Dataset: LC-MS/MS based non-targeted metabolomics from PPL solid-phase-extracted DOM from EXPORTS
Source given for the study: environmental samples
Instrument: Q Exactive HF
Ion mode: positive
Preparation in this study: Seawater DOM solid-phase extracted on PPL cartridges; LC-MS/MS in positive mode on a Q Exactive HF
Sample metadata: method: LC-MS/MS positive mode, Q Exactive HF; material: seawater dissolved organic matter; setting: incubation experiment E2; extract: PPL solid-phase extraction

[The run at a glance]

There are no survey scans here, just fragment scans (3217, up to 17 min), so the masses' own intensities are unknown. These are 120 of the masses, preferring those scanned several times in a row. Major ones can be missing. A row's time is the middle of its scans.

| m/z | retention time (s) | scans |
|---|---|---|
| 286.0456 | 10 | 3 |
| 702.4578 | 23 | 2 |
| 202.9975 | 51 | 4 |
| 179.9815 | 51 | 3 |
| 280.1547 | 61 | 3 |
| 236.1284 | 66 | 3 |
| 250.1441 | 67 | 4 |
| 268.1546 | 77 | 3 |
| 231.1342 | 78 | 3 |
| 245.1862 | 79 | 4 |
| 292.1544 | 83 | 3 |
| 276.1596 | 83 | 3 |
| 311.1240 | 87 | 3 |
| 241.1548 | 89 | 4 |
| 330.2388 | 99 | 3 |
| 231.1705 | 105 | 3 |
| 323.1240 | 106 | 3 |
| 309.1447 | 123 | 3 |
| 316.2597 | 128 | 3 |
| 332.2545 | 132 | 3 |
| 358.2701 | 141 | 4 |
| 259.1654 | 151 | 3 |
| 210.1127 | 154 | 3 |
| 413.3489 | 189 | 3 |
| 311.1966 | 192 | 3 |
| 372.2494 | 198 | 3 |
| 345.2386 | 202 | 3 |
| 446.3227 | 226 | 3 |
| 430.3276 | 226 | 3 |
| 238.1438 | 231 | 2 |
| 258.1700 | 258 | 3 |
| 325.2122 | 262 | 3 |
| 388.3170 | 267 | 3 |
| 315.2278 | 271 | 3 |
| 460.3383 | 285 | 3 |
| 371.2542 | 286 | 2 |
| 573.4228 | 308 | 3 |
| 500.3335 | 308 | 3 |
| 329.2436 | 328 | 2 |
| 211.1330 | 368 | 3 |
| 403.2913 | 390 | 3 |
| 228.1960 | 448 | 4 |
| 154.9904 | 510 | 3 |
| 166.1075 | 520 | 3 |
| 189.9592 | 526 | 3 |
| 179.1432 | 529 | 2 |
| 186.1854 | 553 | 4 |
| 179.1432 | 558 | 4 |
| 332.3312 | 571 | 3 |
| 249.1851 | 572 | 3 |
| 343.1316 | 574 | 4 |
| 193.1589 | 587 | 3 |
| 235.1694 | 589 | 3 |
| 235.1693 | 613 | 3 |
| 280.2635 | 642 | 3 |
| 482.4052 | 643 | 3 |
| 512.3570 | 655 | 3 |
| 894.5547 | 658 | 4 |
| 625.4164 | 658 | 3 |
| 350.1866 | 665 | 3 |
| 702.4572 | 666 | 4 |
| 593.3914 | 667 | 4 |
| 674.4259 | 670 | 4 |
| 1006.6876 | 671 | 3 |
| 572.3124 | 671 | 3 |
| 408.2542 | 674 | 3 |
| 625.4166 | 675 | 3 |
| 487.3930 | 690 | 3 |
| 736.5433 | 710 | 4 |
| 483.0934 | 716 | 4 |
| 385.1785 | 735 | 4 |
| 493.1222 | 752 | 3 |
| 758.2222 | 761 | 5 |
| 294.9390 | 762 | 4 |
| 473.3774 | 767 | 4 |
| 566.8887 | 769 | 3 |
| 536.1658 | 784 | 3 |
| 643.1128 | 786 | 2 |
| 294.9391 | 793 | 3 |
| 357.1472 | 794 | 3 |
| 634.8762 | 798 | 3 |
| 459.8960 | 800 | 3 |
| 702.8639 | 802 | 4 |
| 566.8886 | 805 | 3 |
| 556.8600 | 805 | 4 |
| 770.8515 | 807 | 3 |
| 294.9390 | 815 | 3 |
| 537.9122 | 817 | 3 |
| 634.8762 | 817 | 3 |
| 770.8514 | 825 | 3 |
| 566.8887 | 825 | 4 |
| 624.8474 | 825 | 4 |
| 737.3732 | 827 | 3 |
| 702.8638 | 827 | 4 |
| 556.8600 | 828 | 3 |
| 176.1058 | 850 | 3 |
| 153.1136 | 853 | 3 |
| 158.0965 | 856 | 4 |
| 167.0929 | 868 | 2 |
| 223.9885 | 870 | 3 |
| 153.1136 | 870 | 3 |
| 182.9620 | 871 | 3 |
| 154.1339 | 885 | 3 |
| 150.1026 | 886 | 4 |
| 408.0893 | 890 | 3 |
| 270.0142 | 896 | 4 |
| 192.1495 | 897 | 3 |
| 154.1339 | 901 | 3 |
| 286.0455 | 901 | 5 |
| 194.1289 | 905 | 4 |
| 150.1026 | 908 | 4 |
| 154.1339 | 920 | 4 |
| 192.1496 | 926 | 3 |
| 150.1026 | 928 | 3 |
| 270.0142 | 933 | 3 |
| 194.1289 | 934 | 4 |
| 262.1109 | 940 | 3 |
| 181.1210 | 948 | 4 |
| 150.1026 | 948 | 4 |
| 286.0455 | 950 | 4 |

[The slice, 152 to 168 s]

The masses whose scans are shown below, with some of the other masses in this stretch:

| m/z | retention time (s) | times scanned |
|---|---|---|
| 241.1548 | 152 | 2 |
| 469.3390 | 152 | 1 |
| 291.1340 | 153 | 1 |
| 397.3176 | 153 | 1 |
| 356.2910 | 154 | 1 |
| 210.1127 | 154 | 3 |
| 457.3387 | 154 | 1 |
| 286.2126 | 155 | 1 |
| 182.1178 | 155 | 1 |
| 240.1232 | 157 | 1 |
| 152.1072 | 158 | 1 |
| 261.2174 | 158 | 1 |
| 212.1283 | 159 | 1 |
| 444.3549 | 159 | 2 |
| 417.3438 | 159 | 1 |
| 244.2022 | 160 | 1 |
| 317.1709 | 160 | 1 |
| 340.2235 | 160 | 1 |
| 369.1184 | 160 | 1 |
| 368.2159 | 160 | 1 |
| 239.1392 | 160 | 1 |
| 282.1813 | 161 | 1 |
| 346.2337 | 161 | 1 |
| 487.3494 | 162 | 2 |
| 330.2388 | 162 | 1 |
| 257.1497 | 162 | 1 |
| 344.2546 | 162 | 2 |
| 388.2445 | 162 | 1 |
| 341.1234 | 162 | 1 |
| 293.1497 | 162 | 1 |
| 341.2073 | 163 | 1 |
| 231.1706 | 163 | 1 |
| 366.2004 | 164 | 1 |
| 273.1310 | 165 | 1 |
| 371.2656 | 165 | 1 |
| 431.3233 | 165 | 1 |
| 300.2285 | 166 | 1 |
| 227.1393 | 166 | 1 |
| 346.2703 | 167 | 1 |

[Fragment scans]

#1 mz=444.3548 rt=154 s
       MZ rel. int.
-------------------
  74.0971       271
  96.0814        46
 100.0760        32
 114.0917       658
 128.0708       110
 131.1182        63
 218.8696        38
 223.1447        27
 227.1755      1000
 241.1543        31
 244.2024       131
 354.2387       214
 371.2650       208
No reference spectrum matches. No formula scored well. Low-mass fragments fit 131.1182 C6H15N2O+, 128.0708 C6H10NO2+, 114.0917 C6H12NO+, 74.0971 C4H12N+.

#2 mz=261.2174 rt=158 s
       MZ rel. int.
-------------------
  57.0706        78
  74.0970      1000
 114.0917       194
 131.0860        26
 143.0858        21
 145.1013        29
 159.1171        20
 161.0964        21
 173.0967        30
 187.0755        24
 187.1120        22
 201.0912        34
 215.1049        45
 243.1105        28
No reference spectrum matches. Tentative formulas, best first: C13H29N2O3+, score 0.35. Low-mass fragments fit 114.0917 C6H12NO+, 74.0970 C4H12N+.

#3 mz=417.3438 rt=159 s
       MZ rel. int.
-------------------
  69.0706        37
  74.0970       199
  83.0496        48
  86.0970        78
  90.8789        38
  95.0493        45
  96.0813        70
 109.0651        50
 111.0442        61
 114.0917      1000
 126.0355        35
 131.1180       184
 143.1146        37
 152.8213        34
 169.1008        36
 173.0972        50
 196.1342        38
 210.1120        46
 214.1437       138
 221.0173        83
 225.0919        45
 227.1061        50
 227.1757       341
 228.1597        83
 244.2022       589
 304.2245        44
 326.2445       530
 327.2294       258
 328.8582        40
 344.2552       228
Tentative composition C21H45N4O4+. This ion alone may not settle the call.
Annotated peaks:
74.0970 C4H12N+
83.0496 C5H7O+
86.0970 C5H12N+
95.0493 C6H7O+
96.0813 C6H10N+
109.0651 C7H9O+
111.0442 C6H7O2+
114.0917 C6H12NO+
131.1180 C6H15N2O+
173.0972 C12H13O+
214.1437 C11H20NO3+
227.1757 C12H23N2O2+
228.1597 C12H22NO3+
244.2022 C12H26N3O2+
304.2245 C14H30N3O4+
344.2552 C17H34N3O4+

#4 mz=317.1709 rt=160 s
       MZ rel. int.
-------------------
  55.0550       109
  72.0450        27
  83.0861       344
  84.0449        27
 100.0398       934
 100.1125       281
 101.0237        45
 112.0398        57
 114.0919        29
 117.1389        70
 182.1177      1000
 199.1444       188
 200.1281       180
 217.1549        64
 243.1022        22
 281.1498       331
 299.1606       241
Likely O=C(O)CCC(=O)NCCCCCCNC(=O)CCC(=O)O (C14H24N2O6, [M+H]+).
Candidates for C14H24N2O6 [M+H]+, with the chance of each:
O=C(O)CCC(=O)NCCCCCCNC(=O)CCC(=O)O 0.71
other 0.29
Annotated peaks:
55.0550 C4H7+
83.0861 C6H11+
100.0398 C4H6NO2+
100.1125 C6H14N+
101.0237 C4H5O3+ (piece *C(=O)CCC(=O)O)
112.0398 C5H6NO2+
117.1389 C6H17N2+
182.1177 C10H16NO2+
199.1444 C10H19N2O2+
200.1281 C10H18NO3+ (piece *CCCCCCNC(=O)CCC(=O)O)
217.1549 C10H21N2O3+ (piece *NCCCCCCNC(=O)CCC(=O)O)
281.1498 C14H21N2O4+
299.1606 C14H23N2O5+

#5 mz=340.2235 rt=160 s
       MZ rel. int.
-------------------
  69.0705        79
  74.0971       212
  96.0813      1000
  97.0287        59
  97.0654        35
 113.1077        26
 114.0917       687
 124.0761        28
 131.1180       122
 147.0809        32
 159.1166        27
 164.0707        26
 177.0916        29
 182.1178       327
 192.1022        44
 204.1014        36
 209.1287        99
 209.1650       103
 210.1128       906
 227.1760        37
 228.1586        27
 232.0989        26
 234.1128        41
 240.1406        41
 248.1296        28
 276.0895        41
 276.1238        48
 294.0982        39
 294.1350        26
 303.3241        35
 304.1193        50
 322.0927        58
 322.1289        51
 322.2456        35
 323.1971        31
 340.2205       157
Tentatively 6-[6-[[(Z)-4-oxopent-2-enoyl]amino]hexanoylamino]hexanamide, CC(=O)C=CC(=O)NCCCCCC(=O)NCCCCCC(N)=O or a related isomer (C17H29N3O4, [M+H]+).
Candidates for C17H29N3O4 [M+H]+, with the chance of each:
6-[6-[[(Z)-4-oxopent-2-enoyl]amino]hexanoylamino]hexanamide, CC(=O)C=CC(=O)NCCCCCC(=O)NCCCCCC(N)=O 0.41
other 0.59
Annotated peaks:
69.0705 C5H9+
74.0971 C4H12N+
96.0813 C6H10N+
97.0287 C5H5O2+
114.0917 C6H12NO+
131.1180 C6H15N2O+
182.1178 C10H16NO2+
192.1022 C11H14NO2+
209.1287 C11H17N2O2+
209.1650 C12H21N2O+
210.1128 C11H16NO3+
340.2205 C17H30N3O4+ precursor

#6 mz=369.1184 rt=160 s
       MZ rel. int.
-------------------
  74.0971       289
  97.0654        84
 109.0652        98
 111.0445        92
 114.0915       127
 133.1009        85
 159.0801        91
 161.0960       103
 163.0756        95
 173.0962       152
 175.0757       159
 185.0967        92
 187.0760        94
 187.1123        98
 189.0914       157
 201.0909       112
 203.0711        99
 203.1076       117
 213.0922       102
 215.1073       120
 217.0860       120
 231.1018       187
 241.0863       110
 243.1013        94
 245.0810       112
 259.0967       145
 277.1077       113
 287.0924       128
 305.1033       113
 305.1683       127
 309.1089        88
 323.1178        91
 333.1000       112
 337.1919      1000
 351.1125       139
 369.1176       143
Tentative composition C17H21O9+.
Annotated peaks:
97.0654 C6H9O+
109.0652 C7H9O+
111.0445 C6H7O2+
133.1009 C10H13+
159.0801 C11H11O+
161.0960 C11H13O+
163.0756 C10H11O2+
173.0962 C12H13O+
175.0757 C11H11O2+
185.0967 C13H13O+
187.0760 C12H11O2+
187.1123 C13H15O+
189.0914 C12H13O2+
201.0909 C13H13O2+
203.0711 C12H11O3+
203.1076 C13H15O2+
213.0922 C14H13O2+
215.1073 C14H15O2+
217.0860 C13H13O3+
231.1018 C14H15O3+
241.0863 C15H13O3+
245.0810 C14H13O4+
259.0967 C15H15O4+
277.1077 C15H17O5+
287.0924 C16H15O5+
305.1033 C16H17O6+
369.1176 C17H21O9+ precursor

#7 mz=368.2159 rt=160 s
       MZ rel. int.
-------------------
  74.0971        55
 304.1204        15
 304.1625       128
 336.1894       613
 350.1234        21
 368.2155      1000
Tentative composition C16H31N3NaO5+. This ion alone may not settle the call.
Annotated peaks:
74.0971 C4H12N+
336.1894 C15H27N3NaO4+
368.2155 C16H31N3NaO5+ precursor

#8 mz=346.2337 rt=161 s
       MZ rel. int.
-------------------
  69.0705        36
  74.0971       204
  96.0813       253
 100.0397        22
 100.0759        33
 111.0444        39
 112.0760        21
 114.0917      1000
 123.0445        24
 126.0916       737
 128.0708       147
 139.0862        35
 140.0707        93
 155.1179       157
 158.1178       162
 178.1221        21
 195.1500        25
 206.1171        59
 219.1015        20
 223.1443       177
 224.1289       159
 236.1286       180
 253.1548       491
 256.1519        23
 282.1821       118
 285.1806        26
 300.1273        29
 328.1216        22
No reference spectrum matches. Tentative formulas, best first: C16H32N3O5+, score 0.51. The first would be C16H31N3O5 as [M+H]+. If C16H32N3O5+: peaks explained: 282.1821 C14H24N3O3+, 253.1548 C13H21N2O3+, 236.1286 C13H18NO3+, 158.1178 C8H16NO2+, 155.1179 C8H15N2O+, 140.0707 C7H10NO2+, 128.0708 C6H10NO2+, 126.0916 C7H12NO+, 114.0917 C6H12NO+, 96.0813 C6H10N+, 74.0971 C4H12N+.

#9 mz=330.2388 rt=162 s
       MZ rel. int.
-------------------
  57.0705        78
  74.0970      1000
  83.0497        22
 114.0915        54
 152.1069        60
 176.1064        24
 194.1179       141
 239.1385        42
Ion formula C16H32N3O4+; adduct and structure open. A better scan would help confirm this.
Annotated peaks:
57.0705 C4H9+
74.0970 C4H12N+
114.0915 C6H12NO+
152.1069 C9H14NO+

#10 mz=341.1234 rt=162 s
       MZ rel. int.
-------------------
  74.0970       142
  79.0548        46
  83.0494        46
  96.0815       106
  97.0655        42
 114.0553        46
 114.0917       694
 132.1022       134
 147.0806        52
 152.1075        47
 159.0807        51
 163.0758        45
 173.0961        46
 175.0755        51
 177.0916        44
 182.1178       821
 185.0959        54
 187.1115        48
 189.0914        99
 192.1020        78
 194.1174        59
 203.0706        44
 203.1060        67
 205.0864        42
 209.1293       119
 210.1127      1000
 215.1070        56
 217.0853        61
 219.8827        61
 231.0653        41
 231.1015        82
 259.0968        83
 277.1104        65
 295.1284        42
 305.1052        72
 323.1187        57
Tentative composition C16H21O8+. A better scan would help confirm this. Much of the strong signal is not assigned to this ion.

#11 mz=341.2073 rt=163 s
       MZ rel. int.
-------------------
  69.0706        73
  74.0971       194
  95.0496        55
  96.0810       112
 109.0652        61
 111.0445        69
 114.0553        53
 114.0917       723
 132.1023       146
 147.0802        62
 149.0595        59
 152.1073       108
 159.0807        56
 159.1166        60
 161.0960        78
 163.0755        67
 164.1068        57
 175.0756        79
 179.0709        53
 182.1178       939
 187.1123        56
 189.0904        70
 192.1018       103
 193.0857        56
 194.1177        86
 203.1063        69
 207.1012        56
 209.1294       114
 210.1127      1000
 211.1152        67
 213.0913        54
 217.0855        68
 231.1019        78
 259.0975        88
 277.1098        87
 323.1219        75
Likely formula C17H28N2O5 ([M+H]+, ion C17H29N2O5+).
Annotated peaks:
69.0706 C5H9+
74.0971 C4H12N+
95.0496 C6H7O+
96.0810 C6H10N+
109.0652 C7H9O+
111.0445 C6H7O2+
114.0553 C5H8NO2+
114.0917 C6H12NO+
132.1023 C6H14NO2+
147.0802 C10H11O+
149.0595 C9H9O2+
152.1073 C9H14NO+
159.0807 C11H11O+
159.1166 C12H15+
161.0960 C11H13O+
163.0755 C10H11O2+
164.1068 C10H14NO+
175.0756 C11H11O2+
179.0709 C10H11O3+
182.1178 C10H16NO2+
187.1123 C13H15O+
192.1018 C11H14NO2+
193.0857 C11H13O3+
194.1177 C11H16NO2+
207.1012 C12H15O3+
209.1294 C11H17N2O2+
210.1127 C11H16NO3+
213.0913 C14H13O2+
231.1019 C14H15O3+

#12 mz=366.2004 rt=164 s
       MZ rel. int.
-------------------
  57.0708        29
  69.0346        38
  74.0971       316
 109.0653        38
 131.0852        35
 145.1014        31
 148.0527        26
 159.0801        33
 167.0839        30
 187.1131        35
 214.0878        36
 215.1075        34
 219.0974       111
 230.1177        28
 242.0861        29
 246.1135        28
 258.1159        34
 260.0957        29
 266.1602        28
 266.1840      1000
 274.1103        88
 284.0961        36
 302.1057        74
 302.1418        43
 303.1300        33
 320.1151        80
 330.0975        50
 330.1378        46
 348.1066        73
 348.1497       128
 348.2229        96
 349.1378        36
Likely formula C16H29N3O5 ([M+Na]+, ion C16H29N3NaO5+).
Annotated peaks:
74.0971 C4H12N+
219.0974 C8H15N2O5+
266.1840 C12H25N3NaO2+

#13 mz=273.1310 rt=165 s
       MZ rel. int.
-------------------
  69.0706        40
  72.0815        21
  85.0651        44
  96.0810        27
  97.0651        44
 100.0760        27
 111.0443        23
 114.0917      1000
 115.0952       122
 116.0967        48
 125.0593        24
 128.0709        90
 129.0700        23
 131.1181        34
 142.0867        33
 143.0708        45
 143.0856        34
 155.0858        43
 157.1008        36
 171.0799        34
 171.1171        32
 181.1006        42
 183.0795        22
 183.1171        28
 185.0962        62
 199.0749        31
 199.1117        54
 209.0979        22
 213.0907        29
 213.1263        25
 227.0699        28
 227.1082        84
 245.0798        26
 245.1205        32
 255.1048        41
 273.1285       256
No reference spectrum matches. No formula scored well. Low-mass fragments fit 128.0709 C6H10NO2+, 114.0917 C6H12NO+.

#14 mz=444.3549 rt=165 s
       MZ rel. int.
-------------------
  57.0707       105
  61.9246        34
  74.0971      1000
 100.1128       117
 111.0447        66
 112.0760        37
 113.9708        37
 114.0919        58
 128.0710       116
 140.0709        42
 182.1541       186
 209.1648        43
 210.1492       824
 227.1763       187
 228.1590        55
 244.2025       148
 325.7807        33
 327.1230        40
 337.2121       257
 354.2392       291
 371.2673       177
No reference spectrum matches. No formula scored well. Low-mass fragments fit 128.0710 C6H10NO2+, 114.0919 C6H12NO+, 111.0447 C6H7O2+, 100.1128 C6H14N+, 74.0971 C4H12N+.

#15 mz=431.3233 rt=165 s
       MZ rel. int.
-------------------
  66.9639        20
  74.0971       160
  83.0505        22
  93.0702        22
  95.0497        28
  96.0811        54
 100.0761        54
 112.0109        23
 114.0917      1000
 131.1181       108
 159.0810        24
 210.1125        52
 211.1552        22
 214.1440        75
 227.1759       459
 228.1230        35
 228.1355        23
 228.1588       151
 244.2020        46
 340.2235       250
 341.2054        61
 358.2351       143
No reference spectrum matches. Tentative formulas, best first: C21H43N4O5+, score 0.22. Low-mass fragments fit 131.1181 C6H15N2O+, 114.0917 C6H12NO+, 100.0761 C5H10NO+, 96.0811 C6H10N+, 74.0971 C4H12N+.

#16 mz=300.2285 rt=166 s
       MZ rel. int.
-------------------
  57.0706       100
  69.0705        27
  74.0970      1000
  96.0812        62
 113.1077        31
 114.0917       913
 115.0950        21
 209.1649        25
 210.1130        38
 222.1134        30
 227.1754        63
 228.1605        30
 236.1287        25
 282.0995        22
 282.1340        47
Likely formula C15H29N3O3 ([M+H]+, ion C15H30N3O3+).
Annotated peaks:
57.0706 C4H9+
74.0970 C4H12N+
96.0812 C6H10N+
114.0917 C6H12NO+
227.1754 C12H23N2O2+

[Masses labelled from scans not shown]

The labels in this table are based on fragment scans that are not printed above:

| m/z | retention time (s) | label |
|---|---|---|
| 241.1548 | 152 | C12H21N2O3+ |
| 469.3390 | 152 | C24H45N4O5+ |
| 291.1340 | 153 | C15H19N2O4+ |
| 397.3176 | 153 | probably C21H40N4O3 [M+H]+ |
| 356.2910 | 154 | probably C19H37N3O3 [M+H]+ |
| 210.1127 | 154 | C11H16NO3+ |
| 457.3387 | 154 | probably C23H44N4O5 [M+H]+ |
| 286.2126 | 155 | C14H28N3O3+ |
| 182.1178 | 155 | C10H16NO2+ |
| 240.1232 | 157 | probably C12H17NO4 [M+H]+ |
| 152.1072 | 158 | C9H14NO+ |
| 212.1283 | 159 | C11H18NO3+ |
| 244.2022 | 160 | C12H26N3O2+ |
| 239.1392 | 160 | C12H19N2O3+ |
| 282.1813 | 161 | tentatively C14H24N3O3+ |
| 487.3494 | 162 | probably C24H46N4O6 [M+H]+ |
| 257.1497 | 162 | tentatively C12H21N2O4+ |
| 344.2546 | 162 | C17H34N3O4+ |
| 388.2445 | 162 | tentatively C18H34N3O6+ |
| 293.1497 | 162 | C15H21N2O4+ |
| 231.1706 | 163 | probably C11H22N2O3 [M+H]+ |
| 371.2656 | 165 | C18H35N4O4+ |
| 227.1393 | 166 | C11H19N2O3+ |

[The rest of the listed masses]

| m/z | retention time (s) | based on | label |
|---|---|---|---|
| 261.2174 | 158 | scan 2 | unlabelled |
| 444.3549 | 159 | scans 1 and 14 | unlabelled |
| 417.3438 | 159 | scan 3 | tentatively C21H45N4O4+ |
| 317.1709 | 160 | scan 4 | likely O=C(O)CCC(=O)NCCCCCCNC(=O)CCC(=O)O, C14H24N2O6 [M+H]+, usually a lab contaminant |
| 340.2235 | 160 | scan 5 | tentatively 6-[6-[[(Z)-4-oxopent-2-enoyl]amino]hexanoylamino]hexanamide or an isomer, C17H29N3O4 [M+H]+ |
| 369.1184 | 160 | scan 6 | tentatively C17H21O9+ |
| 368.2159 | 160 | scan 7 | tentatively C16H31N3NaO5+ |
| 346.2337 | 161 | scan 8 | unlabelled |
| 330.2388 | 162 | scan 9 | probably C16H32N3O4+ |
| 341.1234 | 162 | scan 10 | tentatively C16H21O8+ (the spectrum may be mixed) |
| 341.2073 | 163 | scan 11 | probably C17H28N2O5 [M+H]+ |
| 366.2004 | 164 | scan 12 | probably C16H29N3O5 [M+Na]+ |
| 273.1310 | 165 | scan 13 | unlabelled |
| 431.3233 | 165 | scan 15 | unlabelled |
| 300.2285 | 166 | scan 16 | probably C15H29N3O3 [M+H]+ |
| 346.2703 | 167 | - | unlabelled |